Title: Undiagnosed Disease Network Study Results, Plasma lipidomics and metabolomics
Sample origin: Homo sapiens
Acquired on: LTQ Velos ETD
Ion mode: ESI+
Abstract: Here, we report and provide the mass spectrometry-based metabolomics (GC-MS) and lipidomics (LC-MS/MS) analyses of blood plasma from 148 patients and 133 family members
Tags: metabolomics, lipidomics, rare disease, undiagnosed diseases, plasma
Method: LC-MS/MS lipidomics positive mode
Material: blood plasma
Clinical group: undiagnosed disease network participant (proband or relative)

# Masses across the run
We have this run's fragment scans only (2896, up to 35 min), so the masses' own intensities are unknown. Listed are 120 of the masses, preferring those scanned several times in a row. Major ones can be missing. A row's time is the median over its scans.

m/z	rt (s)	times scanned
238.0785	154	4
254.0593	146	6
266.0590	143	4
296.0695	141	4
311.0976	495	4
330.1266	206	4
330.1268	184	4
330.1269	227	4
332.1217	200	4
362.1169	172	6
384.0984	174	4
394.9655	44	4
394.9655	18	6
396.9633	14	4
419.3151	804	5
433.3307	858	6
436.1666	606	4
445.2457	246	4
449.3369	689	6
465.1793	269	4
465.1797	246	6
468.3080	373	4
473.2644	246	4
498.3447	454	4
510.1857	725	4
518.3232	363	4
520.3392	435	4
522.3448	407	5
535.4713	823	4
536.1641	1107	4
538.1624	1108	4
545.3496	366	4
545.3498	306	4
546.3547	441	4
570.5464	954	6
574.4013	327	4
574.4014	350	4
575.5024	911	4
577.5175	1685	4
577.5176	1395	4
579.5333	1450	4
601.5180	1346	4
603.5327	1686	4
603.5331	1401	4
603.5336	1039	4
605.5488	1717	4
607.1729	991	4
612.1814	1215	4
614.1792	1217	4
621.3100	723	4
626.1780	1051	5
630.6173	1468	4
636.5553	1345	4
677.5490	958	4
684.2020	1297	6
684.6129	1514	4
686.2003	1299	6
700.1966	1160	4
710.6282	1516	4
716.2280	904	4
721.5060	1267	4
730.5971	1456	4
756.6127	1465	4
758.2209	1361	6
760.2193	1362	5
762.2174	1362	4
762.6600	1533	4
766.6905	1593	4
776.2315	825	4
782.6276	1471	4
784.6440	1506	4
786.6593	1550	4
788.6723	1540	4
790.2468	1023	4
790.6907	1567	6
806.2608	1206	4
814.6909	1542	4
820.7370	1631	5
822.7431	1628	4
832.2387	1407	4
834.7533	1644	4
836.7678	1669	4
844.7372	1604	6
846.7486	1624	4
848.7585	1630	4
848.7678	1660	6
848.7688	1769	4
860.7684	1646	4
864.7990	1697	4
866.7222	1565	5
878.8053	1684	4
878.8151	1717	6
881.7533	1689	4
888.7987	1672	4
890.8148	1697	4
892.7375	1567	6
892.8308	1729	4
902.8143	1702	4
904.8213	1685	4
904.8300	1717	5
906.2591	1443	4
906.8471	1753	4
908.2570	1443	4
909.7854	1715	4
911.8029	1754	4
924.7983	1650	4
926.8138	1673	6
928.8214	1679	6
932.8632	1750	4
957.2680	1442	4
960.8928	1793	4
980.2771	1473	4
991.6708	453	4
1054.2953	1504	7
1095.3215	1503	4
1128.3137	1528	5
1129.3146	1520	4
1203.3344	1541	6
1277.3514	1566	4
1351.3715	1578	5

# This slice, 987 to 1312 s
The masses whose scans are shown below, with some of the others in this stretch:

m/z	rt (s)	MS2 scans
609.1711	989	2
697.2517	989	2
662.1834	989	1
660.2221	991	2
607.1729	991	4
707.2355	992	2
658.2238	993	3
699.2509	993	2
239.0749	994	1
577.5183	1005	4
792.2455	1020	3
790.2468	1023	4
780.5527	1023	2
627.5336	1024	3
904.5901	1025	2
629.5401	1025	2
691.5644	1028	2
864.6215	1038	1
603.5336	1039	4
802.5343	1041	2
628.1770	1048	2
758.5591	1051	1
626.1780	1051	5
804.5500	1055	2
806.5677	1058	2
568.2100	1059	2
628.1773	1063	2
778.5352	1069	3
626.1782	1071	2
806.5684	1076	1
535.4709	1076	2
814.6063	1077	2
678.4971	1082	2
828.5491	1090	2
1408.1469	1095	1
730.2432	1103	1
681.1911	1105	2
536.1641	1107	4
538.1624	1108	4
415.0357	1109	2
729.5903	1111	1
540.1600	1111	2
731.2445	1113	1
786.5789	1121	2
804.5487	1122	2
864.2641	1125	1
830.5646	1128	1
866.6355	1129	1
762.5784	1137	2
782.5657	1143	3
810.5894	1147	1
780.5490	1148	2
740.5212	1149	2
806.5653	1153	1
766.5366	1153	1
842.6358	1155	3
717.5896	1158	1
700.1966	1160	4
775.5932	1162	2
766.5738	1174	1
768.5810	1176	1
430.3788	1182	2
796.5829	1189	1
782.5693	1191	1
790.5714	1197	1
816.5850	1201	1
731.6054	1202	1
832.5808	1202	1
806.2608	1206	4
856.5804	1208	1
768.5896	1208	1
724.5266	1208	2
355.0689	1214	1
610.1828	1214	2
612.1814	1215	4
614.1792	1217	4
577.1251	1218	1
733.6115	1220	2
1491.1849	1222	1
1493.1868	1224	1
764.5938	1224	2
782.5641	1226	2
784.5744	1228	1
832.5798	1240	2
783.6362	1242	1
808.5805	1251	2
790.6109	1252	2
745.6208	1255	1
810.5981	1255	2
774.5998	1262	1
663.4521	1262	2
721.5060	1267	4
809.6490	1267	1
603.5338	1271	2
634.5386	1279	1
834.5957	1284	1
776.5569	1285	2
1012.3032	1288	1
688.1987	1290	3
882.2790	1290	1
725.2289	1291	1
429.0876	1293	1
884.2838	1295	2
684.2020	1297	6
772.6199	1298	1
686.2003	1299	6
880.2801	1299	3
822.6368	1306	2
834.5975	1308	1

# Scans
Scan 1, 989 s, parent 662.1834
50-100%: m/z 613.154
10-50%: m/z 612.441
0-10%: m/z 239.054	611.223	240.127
Ranked ion formulas (unconfirmed): C29H37KNO14+ 0.08. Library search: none.

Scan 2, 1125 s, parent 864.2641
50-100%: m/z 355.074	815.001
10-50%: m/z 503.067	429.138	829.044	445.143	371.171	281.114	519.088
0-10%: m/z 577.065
Reads as siloxane background ion. This scan alone may not settle the call.

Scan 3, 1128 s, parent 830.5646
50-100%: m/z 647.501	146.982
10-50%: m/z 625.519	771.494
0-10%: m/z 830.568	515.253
Ion C46H82NNaO8P+, likely [M+Na]+ of C46H82NO8P; structure open. Class: Glycerophospholipids.
Annotated peaks:
146.982 = C2H5NaO4P+
771.494 = C43H73NaO8P+ (C3H9N lost)
830.568 = C46H82NNaO8P+ (precursor)

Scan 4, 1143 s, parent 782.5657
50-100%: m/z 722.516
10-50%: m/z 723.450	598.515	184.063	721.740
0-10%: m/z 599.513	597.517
Ion formula probably C44H81NO8P+. This scan alone may not settle the call.

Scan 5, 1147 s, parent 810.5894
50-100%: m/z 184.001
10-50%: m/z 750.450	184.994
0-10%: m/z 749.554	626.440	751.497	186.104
Ion formula probably C46H83NO8P+. What was isolated is the M+2 isotope of that ion.

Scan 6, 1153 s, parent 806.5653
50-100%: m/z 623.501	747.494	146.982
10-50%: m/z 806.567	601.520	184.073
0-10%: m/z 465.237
Likely the lipid PC 36:3 (C44H82NO8P, [M+Na]+).
Annotated peaks:
146.982 = C2H5NaO4P+
601.520 = C39H69O4+
747.494 = C41H73NaO8P+ (C3H9N lost)
806.567 = C44H82NNaO8P+ (precursor)

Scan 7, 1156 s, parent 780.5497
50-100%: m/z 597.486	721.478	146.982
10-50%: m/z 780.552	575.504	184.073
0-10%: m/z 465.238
Ion C42H80NNaO8P+, likely [M+Na]+ of C42H80NO8P; structure open.
Annotated peaks:
146.982 = C2H5NaO4P+
575.504 = C37H67O4+
721.478 = C39H71NaO8P+ (C3H9N lost)
780.552 = C42H80NNaO8P+ (precursor)

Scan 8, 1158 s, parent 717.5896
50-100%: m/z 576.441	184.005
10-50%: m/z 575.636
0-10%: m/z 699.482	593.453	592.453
Tentatively the lipid SM 35:1;O2 (C40H81N2O6P, [M+H]+). This scan alone may not settle the call.
Annotated peaks:
576.441 = C31H63NO6P+ (C9H19N lost)

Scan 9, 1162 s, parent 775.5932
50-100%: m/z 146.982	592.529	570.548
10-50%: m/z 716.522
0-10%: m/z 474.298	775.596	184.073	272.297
Ion formula probably C42H84N2O8P+. Class: Glycerophospholipids. This scan alone may not settle the call.
Annotated peaks:
184.073 = C5H15NO4P+
474.298 = C24H45NO6P+
592.529 = C37H70NO4+ (C5H14NO4P lost)
716.522 = C39H75NO8P+ (C3H9N lost)
775.596 = C42H84N2O8P+ (precursor)

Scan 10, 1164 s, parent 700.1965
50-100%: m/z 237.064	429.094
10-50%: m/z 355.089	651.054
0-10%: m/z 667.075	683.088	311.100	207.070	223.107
Reads as siloxane background ion. This scan alone may not settle the call.

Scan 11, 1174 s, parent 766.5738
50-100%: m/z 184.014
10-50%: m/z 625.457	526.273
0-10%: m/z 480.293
Likely the lipid PC 36:3 (C44H82NO8P, [M+H-H2O]+).
Annotated peaks:
625.457 = C36H66O6P+ (C8H15NO lost)

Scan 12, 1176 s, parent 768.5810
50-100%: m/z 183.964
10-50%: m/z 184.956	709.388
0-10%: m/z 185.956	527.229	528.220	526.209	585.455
Tentatively the lipid PC 36:3 (C44H82NO8P, [M+H-H2O]+). What was isolated is the M+2 isotope of that ion.

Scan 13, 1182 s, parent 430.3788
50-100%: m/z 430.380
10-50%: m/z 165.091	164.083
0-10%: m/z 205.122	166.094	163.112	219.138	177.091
Formula: undetermined. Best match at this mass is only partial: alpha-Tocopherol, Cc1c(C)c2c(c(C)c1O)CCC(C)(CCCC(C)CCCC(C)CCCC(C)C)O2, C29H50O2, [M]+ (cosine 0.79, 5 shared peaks).

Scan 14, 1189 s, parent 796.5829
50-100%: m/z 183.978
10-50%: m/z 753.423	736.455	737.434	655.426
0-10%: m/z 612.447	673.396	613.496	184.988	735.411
Ion formula probably C45H83NO8P+. This scan alone may not settle the call.

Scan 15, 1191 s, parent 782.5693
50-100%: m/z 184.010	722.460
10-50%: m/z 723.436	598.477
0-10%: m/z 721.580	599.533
Ion formula probably C44H81NO8P+. This scan alone may not settle the call.

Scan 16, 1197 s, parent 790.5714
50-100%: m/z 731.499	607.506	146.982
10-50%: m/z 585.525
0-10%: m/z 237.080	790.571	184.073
Ion C44H82NNaO7P+, likely [M+Na]+ of C44H82NO7P; structure open. Class: Glycerophospholipids.
Annotated peaks:
146.982 = C2H5NaO4P+
585.525 = C39H69O3+
731.499 = C41H73NaO7P+ (C3H9N lost)
790.571 = C44H82NNaO7P+ (precursor)

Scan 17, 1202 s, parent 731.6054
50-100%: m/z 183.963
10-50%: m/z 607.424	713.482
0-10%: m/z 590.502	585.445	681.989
Ion formula probably C41H84N2O6P+. Some main peaks are unassigned, so the spectrum may be mixed.

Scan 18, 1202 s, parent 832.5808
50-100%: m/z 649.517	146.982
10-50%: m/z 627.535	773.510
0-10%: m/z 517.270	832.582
Tentatively the lipid PC 38:4 (C46H84NO8P, [M+Na]+).
Annotated peaks:
146.982 = C2H5NaO4P+
517.270 = C27H43NaO6P+
627.535 = C41H71O4+
773.510 = C43H75NaO8P+ (C3H9N lost)
832.582 = C46H84NNaO8P+ (precursor)

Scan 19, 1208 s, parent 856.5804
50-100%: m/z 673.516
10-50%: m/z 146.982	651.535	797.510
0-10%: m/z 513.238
Tentatively the lipid PC 40:6 (C48H84NO8P, [M+Na]+).
Annotated peaks:
146.982 = C2H5NaO4P+
513.238 = C27H39NaO6P+
797.510 = C45H75NaO8P+ (C3H9N lost)

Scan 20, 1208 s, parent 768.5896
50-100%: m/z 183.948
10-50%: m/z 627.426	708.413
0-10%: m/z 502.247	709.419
Ion formula probably C44H83NO7P+. Some main peaks are unassigned, so the spectrum may be mixed.

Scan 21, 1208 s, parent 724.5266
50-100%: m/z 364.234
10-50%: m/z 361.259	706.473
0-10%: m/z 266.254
Ion formula probably C41H75NO7P+.

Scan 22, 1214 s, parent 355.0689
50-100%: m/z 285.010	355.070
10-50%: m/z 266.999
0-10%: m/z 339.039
Reads as siloxane background ion.

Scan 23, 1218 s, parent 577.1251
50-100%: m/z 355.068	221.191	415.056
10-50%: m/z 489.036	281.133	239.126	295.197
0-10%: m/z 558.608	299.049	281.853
Reads as siloxane background ion. This scan alone may not settle the call.

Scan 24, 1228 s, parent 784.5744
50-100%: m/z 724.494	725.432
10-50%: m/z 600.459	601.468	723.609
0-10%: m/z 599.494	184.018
Ion formula probably C42H82NNaO8P+. What was isolated is the M+2 isotope of that ion.

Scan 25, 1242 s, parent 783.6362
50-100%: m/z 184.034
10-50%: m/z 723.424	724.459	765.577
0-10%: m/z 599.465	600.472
The ion is C45H88N2O6P+. This scan alone may not settle the call. Some main peaks are unassigned, so the spectrum may be mixed.

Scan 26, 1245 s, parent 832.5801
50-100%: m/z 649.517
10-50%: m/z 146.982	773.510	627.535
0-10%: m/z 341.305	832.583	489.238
Tentatively the lipid PC 38:4 (C46H84NO8P, [M+Na]+).
Annotated peaks:
146.982 = C2H5NaO4P+
341.305 = C21H41O3+
489.238 = C25H39NaO6P+
627.535 = C41H71O4+
773.510 = C43H75NaO8P+ (C3H9N lost)
832.583 = C46H84NNaO8P+ (precursor)

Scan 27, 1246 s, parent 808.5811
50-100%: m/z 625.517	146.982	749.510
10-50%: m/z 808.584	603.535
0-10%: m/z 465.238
Ion formula probably C44H84NNaO8P+. Class: Glycerophospholipids.
Annotated peaks:
146.982 = C2H5NaO4P+
603.535 = C39H71O4+
749.510 = C41H75NaO8P+ (C3H9N lost)
808.584 = C44H84NNaO8P+ (precursor)

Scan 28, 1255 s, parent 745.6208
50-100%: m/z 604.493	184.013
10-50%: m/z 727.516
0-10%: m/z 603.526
Ion formula probably C42H86N2O6P+.

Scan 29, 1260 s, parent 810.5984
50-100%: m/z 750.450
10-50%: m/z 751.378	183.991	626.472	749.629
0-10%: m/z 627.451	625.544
Ion formula probably C46H85NO8P+. This scan alone may not settle the call. Some main peaks are unassigned, so the spectrum may be mixed.

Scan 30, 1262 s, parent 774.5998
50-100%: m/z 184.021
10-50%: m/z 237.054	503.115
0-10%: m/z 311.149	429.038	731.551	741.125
Ion formula probably C43H85NO8P+.

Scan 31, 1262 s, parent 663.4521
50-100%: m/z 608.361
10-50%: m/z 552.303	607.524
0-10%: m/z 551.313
The ion is C42H64O4P+. This scan alone may not settle the call. Some main peaks are unassigned, so the spectrum may be mixed.

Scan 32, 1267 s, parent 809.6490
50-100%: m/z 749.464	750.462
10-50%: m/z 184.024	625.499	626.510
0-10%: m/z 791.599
Ion formula probably C47H90N2O6P+. This scan alone may not settle the call. Some main peaks are unassigned, so the spectrum may be mixed.

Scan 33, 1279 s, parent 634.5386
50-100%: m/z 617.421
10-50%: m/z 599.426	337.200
Ion formula probably C39H72NO5+. This scan alone may not settle the call. Some main peaks are unassigned, so the spectrum may be mixed.

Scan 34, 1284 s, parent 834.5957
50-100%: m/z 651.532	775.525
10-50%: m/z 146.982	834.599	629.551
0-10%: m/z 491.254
Ion formula probably C46H86NNaO8P+. Class: Glycerophospholipids.
Annotated peaks:
146.982 = C2H5NaO4P+
629.551 = C41H73O4+
775.525 = C43H77NaO8P+ (C3H9N lost)
834.599 = C46H86NNaO8P+ (precursor)

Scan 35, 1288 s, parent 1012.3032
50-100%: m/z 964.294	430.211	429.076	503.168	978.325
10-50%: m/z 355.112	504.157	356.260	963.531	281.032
Reads as siloxane background ion. This scan alone may not settle the call.

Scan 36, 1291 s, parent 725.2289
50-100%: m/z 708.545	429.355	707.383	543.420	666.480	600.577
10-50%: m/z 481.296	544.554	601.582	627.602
Ion formula probably C33H41O18+. This scan alone may not settle the call. Some main peaks are unassigned, so the spectrum may be mixed.

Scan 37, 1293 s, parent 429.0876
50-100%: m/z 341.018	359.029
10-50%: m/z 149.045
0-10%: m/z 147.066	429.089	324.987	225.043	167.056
Reads as siloxane background ion.

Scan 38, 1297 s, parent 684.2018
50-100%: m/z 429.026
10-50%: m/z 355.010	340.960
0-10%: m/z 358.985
Reads as siloxane background ion. This scan alone may not settle the call.

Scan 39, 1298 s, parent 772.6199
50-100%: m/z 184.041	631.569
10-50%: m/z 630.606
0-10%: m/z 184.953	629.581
Ion formula probably C44H87NO7P+. This scan alone may not settle the call.

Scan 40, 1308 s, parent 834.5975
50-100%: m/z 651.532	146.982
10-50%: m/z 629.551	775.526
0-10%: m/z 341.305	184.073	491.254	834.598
Ion formula probably C46H86NNaO8P+. Class: Glycerophospholipids.
Annotated peaks:
146.982 = C2H5NaO4P+
341.305 = C21H41O3+
491.254 = C25H41NaO6P+
629.551 = C41H73O4+
775.526 = C43H77NaO8P+ (C3H9N lost)
834.598 = C46H86NNaO8P+ (precursor)

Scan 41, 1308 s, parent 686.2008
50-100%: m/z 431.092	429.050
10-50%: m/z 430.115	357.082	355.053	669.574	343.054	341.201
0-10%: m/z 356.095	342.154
Reads as siloxane background ion. This scan alone may not settle the call.

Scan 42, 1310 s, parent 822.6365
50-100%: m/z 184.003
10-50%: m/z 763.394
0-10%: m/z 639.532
Likely the lipid PC O-40:5 (C48H88NO7P, [M+H]+). This scan alone may not settle the call.

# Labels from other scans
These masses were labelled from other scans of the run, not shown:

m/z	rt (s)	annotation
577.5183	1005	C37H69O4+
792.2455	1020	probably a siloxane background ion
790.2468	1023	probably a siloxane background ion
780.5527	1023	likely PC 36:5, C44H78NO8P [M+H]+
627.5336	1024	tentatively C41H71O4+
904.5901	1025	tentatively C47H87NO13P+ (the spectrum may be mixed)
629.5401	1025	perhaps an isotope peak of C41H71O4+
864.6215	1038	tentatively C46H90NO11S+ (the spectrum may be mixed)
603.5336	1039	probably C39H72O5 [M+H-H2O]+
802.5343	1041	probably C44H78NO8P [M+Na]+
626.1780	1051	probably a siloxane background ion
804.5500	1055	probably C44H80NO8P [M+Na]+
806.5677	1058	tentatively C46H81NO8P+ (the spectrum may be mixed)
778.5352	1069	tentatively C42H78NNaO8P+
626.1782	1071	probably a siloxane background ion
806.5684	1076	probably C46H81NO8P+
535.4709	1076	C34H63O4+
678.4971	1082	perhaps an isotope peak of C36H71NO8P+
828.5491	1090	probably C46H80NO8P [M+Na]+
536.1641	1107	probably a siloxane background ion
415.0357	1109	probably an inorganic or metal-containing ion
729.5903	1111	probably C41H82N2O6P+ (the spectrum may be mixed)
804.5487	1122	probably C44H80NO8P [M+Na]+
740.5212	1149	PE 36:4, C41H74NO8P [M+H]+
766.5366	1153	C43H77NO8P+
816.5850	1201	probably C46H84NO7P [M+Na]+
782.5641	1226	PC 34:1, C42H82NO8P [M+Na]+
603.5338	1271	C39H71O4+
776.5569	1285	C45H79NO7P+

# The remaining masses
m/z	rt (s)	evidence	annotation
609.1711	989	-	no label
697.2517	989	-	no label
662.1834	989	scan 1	no label
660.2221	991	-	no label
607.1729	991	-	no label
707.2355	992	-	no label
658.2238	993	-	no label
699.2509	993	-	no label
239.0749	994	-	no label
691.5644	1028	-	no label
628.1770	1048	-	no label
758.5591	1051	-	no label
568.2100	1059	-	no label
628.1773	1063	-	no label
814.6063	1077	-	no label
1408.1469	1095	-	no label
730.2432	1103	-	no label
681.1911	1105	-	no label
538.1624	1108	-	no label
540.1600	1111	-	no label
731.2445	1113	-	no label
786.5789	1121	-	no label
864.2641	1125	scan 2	probably a siloxane background ion
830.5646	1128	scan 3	probably C46H82NO8P [M+Na]+
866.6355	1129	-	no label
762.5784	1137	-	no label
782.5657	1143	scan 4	tentatively C44H81NO8P+
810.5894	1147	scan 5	perhaps an isotope peak of C46H83NO8P+
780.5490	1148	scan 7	probably C42H80NO8P [M+Na]+
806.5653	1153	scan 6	likely PC 36:3, C44H82NO8P [M+Na]+
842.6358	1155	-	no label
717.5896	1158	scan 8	tentatively SM 35:1;O2, C40H81N2O6P [M+H]+
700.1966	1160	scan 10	probably a siloxane background ion
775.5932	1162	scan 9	tentatively C42H84N2O8P+
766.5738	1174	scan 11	likely PC 36:3, C44H82NO8P [M+H-H2O]+
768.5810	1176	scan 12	perhaps an isotope peak of C44H81NO7P+
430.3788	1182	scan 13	no label
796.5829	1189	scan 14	tentatively C45H83NO8P+
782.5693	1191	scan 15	tentatively C44H81NO8P+
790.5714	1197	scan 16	probably C44H82NO7P [M+Na]+
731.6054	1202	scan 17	tentatively C41H84N2O6P+ (the spectrum may be mixed)
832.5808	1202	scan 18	tentatively PC 38:4, C46H84NO8P [M+Na]+
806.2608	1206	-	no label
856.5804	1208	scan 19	tentatively PC 40:6, C48H84NO8P [M+Na]+
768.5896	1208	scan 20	tentatively C44H83NO7P+ (the spectrum may be mixed)
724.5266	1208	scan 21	tentatively C41H75NO7P+
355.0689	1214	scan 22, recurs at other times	probably a siloxane background ion (perhaps background, or a peak's tail)
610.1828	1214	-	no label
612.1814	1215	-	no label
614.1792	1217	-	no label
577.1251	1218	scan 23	probably a siloxane background ion
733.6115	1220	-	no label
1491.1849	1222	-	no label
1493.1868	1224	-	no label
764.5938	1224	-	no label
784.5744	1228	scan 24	perhaps an isotope peak of C42H82NNaO8P+
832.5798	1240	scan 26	tentatively PC 38:4, C46H84NO8P [M+Na]+
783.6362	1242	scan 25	probably C45H88N2O6P+ (the spectrum may be mixed)
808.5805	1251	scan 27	tentatively C44H84NNaO8P+
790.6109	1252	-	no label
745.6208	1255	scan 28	tentatively C42H86N2O6P+
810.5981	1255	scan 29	tentatively C46H85NO8P+ (the spectrum may be mixed)
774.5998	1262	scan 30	tentatively C43H85NO8P+
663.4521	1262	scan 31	probably C42H64O4P+ (the spectrum may be mixed)
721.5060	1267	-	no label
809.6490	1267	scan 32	tentatively C47H90N2O6P+ (the spectrum may be mixed)
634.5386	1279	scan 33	tentatively C39H72NO5+ (the spectrum may be mixed)
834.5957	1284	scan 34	tentatively C46H86NNaO8P+
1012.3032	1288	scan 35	probably a siloxane background ion
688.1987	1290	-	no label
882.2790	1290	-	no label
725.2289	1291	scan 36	tentatively C33H41O18+ (the spectrum may be mixed)
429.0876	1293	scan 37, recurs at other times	probably a siloxane background ion (perhaps background, or a peak's tail)
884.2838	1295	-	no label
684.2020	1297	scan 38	probably a siloxane background ion
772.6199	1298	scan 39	tentatively C44H87NO7P+
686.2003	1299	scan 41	probably a siloxane background ion
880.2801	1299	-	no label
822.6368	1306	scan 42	likely PC O-40:5, C48H88NO7P [M+H]+
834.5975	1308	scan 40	tentatively C46H86NNaO8P+